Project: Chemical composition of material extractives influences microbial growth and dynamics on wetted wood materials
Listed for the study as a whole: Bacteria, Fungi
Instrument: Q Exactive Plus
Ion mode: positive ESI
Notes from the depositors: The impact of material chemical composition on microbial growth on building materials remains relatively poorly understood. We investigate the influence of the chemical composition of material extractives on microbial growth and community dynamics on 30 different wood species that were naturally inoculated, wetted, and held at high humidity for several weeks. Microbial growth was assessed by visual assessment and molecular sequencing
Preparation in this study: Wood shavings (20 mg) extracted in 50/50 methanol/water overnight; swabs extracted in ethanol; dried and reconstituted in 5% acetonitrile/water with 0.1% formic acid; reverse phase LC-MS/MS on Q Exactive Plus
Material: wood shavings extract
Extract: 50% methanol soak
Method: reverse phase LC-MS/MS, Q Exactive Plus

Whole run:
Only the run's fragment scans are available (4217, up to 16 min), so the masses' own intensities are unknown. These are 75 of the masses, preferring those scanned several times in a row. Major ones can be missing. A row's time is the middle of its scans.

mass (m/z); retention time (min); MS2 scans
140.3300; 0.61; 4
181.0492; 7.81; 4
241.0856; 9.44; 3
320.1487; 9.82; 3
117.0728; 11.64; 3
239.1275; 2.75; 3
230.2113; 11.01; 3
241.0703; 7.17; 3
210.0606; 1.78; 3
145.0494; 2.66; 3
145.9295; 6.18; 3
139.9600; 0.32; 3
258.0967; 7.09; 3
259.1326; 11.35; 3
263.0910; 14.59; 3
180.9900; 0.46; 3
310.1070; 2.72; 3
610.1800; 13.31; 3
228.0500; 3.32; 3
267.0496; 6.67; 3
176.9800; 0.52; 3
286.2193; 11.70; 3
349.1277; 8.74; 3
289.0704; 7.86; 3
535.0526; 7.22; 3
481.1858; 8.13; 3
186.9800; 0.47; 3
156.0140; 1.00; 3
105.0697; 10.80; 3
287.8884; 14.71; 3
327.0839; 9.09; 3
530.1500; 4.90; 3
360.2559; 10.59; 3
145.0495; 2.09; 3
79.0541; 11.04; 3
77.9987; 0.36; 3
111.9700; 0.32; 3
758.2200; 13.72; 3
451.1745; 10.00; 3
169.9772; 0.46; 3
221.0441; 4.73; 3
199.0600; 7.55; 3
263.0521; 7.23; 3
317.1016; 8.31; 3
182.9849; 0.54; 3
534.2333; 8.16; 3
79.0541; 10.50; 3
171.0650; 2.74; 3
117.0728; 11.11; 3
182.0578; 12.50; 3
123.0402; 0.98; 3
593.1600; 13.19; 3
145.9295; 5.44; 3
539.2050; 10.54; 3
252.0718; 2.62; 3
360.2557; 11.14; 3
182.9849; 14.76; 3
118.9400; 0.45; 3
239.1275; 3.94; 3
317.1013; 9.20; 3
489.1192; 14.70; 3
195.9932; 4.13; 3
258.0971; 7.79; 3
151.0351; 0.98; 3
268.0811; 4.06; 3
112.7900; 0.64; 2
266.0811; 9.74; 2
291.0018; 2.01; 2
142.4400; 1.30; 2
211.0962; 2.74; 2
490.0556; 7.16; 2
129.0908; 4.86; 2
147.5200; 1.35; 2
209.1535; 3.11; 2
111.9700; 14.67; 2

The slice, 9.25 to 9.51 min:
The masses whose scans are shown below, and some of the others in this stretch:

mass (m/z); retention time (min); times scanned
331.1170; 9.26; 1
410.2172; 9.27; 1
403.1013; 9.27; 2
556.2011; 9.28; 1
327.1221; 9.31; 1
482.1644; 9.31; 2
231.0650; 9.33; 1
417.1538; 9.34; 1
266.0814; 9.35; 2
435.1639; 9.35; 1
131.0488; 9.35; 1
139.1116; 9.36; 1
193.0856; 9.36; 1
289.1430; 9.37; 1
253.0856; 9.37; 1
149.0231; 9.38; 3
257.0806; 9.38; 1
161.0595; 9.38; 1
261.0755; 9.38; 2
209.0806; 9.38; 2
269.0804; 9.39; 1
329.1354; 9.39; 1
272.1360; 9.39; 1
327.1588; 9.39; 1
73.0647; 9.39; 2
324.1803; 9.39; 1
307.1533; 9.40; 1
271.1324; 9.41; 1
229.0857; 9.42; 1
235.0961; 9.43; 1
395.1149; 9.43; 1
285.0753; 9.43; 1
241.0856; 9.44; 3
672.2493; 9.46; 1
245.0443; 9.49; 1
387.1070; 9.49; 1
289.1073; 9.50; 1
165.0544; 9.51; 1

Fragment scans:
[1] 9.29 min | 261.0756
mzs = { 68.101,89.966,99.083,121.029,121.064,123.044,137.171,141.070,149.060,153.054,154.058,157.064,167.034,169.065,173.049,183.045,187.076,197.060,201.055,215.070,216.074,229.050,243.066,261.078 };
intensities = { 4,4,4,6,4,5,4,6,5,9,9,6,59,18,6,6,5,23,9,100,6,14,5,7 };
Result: Precursor loses CH4O to 229.050, CH2O2 to 215.070, CH2O2 + H2O to 197.060. C14H13O5+; most likely C14H12O5 as [M+H]+. No structure assigned. (p = 0.74).
Ranked candidates for C14H12O5 [M+H]+:
  2-(4-hydroxyphenyl)-1-(2,3,4-trihydroxyphenyl)ethanone, O=C(Cc1ccc(O)cc1)c1ccc(O)c(O)c1O, p=22%
  not listed, p=78%

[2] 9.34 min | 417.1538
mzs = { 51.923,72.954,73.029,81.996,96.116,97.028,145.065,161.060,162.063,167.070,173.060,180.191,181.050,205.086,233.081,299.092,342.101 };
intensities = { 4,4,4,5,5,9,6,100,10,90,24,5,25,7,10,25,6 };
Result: C22H25O8+; most likely C22H24O8 as [M+H]+. No structure assigned. This scan alone may not settle the call. (p = 0.72)

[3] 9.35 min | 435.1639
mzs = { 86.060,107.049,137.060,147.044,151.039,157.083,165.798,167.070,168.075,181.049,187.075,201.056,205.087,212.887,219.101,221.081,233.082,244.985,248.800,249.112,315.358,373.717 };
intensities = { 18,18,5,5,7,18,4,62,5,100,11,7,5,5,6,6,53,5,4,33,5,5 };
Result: Assigned ions: 233.082 C13H13O4+, 181.049 C9H9O4+, 167.070 C9H11O3+. [M+H]+ of C22H26O9; best candidate, uncertain: Ciwujiatone, COc1cc(C(=O)C2COC(c3cc(OC)c(O)c(OC)c3)C2CO)cc(OC)c1O. (p = 0.60). Class: Furanoid lignans.
Ranked candidates for C22H26O9 [M+H]+:
  Ciwujiatone, COc1cc(C(=O)C2COC(c3cc(OC)c(O)c(OC)c3)C2CO)cc(OC)c1O, p=60%
  not listed, p=40%

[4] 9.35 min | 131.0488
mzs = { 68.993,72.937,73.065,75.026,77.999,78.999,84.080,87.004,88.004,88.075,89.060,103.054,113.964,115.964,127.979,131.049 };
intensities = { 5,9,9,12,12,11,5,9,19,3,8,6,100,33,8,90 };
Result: Best ion formula, uncertain: C9H7O+. This scan alone may not settle the call. Much of the strong signal is not assigned to this ion.

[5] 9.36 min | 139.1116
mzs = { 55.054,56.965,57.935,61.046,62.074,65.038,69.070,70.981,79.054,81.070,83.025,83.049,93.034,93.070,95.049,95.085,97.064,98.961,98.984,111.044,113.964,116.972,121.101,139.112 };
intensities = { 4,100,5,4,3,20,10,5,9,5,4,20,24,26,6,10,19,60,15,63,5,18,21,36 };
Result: Precursor loses H2O to 121.101, C3H6 to 97.064, C2H6O to 93.070, C4H8 to 83.049. Fragment formulas: 121.101 C9H13+, 93.070 C7H9+. The ion is C9H15O+. Much of the strong signal is not assigned to this ion.

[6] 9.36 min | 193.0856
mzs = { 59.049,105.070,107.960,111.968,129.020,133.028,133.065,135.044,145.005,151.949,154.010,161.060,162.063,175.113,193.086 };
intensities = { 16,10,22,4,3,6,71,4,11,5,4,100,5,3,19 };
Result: Assigned ions: 161.060 C10H9O2+, 133.065 C9H9O+. The ion is C11H13O3+. (p = 1.00) Class: Phenols.

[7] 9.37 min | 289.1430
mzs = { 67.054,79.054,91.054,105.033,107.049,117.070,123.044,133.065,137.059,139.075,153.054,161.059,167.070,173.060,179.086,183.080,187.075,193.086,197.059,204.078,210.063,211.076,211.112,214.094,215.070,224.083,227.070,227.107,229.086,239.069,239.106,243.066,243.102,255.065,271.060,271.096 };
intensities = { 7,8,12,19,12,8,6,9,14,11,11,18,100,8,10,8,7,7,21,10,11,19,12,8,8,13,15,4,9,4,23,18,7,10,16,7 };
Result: Fragments: 239.106 C16H15O2+, 211.076 C14H11O2+, 167.070 C9H11O3+, 105.033 C7H5O+. Best ion formula, uncertain: C17H21O4+. (p = 0.90).
Ranked candidates for C17H20O4 [M+H]+:
  2-(3-hydroxy-1-phenylpropyl)-3,5-dimethoxyphenol, COc1cc(O)c(C(CCO)c2ccccc2)c(OC)c1, p=13%
  2-(1-hydroxy-1-phenylpropan-2-yl)-4,5-dimethoxyphenol, COc1cc(O)c(C(C)C(O)c2ccccc2)cc1OC, p=5%
  COC1=CC(CCc2ccccc2)(C(=O)O)C=C(OC)C1, p=4%
  not listed, p=78%

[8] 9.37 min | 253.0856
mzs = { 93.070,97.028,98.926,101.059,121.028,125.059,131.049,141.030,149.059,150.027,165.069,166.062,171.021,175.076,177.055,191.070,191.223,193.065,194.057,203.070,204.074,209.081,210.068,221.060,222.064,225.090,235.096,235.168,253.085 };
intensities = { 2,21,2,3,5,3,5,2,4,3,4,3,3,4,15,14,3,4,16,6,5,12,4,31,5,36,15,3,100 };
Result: Precursor loses CO to 225.090, CH4O to 221.060, C2H4O2 to 193.065. Fragments: 225.090 C15H13O2+, 221.060 C15H9O2+, 97.028 C5H5O2+. Best ion formula, uncertain: C16H13O3+. (p = 0.81)

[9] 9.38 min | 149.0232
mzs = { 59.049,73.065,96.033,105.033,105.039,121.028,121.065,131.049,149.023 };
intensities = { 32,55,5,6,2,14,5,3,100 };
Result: Precursor loses CO to 121.028, CO2 to 105.033. Best ion formula, uncertain: C8H5O3+. This scan alone may not settle the call.

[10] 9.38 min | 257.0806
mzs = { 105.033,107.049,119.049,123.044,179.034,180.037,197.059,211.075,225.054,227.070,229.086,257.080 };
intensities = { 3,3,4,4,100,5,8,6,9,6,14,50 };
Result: Precursor loses CO to 229.086, C6H6 to 179.034. Fragment formulas: 229.086 C14H13O3+, 225.054 C14H9O3+, 197.059 C13H9O2+, 179.034 C9H7O4+. C15H13O4+; most likely C15H12O4 as [M+H]+. No structure assigned. (p = 0.85)

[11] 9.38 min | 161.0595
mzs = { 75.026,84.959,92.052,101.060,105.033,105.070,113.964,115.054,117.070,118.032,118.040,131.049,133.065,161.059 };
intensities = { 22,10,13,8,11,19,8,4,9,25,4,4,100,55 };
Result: Peaks explained: 133.065 C9H9O+, 117.070 C9H9+, 115.054 C9H7+, 105.070 C8H9+, 105.033 C7H5O+. The ion is C10H9O2+. (p = 1.00)

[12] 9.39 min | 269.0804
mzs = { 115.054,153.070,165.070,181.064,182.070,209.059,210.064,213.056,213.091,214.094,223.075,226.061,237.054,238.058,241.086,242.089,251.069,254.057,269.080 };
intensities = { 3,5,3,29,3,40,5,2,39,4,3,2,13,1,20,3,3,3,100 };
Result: Assigned product ions: 241.086 C15H13O3+, 213.091 C14H13O2+, 209.059 C14H9O2+, 181.064 C13H9O+. C16H13O4+; most likely C16H12O4 as [M+H]+. No structure assigned. (p = 0.99)

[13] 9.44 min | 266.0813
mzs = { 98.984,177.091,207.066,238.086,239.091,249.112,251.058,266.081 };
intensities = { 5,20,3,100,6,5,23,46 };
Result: Precursor loses CO to 238.086. Best ion formula, uncertain: C16H12NO3+. (p = 0.61)

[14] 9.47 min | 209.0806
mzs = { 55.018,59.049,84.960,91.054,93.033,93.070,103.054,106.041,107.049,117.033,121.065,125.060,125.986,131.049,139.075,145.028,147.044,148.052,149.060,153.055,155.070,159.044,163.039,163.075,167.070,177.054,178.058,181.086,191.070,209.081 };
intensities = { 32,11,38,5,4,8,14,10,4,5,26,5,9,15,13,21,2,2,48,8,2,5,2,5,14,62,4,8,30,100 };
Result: Fragments: 177.054 C10H9O3+, 149.060 C9H9O2+, 55.018 C3H3O+. The ion is C11H13O4+. (p = 1.00).
Ranked candidates for C11H12O4 [M+H]+:
  Sinapaldehyde, COc1cc(C=CC=O)cc(OC)c1O, p=19%
  Methyl ferulate, COC(=O)C=Cc1ccc(O)c(OC)c1, p=6%
  not listed, p=75%

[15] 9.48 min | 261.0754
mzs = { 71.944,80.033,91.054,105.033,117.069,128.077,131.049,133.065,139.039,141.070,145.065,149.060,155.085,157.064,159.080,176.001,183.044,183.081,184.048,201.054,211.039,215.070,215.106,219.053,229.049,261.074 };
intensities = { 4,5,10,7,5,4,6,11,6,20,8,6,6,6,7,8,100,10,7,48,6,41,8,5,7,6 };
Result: Precursor loses CH2O2 to 215.070, C2H4O2 to 201.054. Fragment formulas: 215.070 C13H11O3+, 201.054 C12H9O3+, 183.044 C12H7O2+. Best ion formula, uncertain: C14H13O5+. (p = 0.87)

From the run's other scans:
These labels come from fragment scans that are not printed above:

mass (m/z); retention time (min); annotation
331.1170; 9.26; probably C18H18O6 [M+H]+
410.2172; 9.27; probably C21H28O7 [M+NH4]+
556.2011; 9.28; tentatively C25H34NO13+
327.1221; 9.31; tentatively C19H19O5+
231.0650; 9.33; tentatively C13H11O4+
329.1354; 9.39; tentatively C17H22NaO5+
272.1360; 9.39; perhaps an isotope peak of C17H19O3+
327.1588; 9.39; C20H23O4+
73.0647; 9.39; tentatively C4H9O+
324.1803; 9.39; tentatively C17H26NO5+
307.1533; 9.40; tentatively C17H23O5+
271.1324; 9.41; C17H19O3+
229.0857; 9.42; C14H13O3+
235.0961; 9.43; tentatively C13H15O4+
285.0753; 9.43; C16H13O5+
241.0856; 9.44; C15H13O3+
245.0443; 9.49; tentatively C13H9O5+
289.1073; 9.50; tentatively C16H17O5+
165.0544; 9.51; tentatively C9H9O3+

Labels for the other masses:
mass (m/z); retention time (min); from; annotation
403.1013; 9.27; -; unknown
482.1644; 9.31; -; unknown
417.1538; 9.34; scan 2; probably C22H24O8 [M+H]+
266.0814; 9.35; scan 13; tentatively C16H12NO3+
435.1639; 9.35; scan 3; tentatively Ciwujiatone, C22H26O9 [M+H]+
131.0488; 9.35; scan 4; tentatively C9H7O+ (the spectrum may be mixed)
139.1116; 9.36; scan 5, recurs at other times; probably C9H15O+ (the spectrum may be mixed) (perhaps background, or a peak's tail)
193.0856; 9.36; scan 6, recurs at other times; C11H13O3+ (perhaps background, or a peak's tail)
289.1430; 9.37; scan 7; tentatively C17H21O4+
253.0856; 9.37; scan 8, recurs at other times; tentatively C16H13O3+ (perhaps background, or a peak's tail)
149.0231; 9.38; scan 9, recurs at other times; tentatively C8H5O3+ (perhaps background, or a peak's tail)
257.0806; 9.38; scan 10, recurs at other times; probably C15H12O4 [M+H]+ (perhaps background, or a peak's tail)
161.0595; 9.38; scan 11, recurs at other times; C10H9O2+ (perhaps background, or a peak's tail)
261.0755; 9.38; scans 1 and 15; probably C14H12O5 [M+H]+
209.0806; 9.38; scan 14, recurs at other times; C11H13O4+ (perhaps background, or a peak's tail)
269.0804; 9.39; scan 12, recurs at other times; probably C16H12O4 [M+H]+ (perhaps background, or a peak's tail)
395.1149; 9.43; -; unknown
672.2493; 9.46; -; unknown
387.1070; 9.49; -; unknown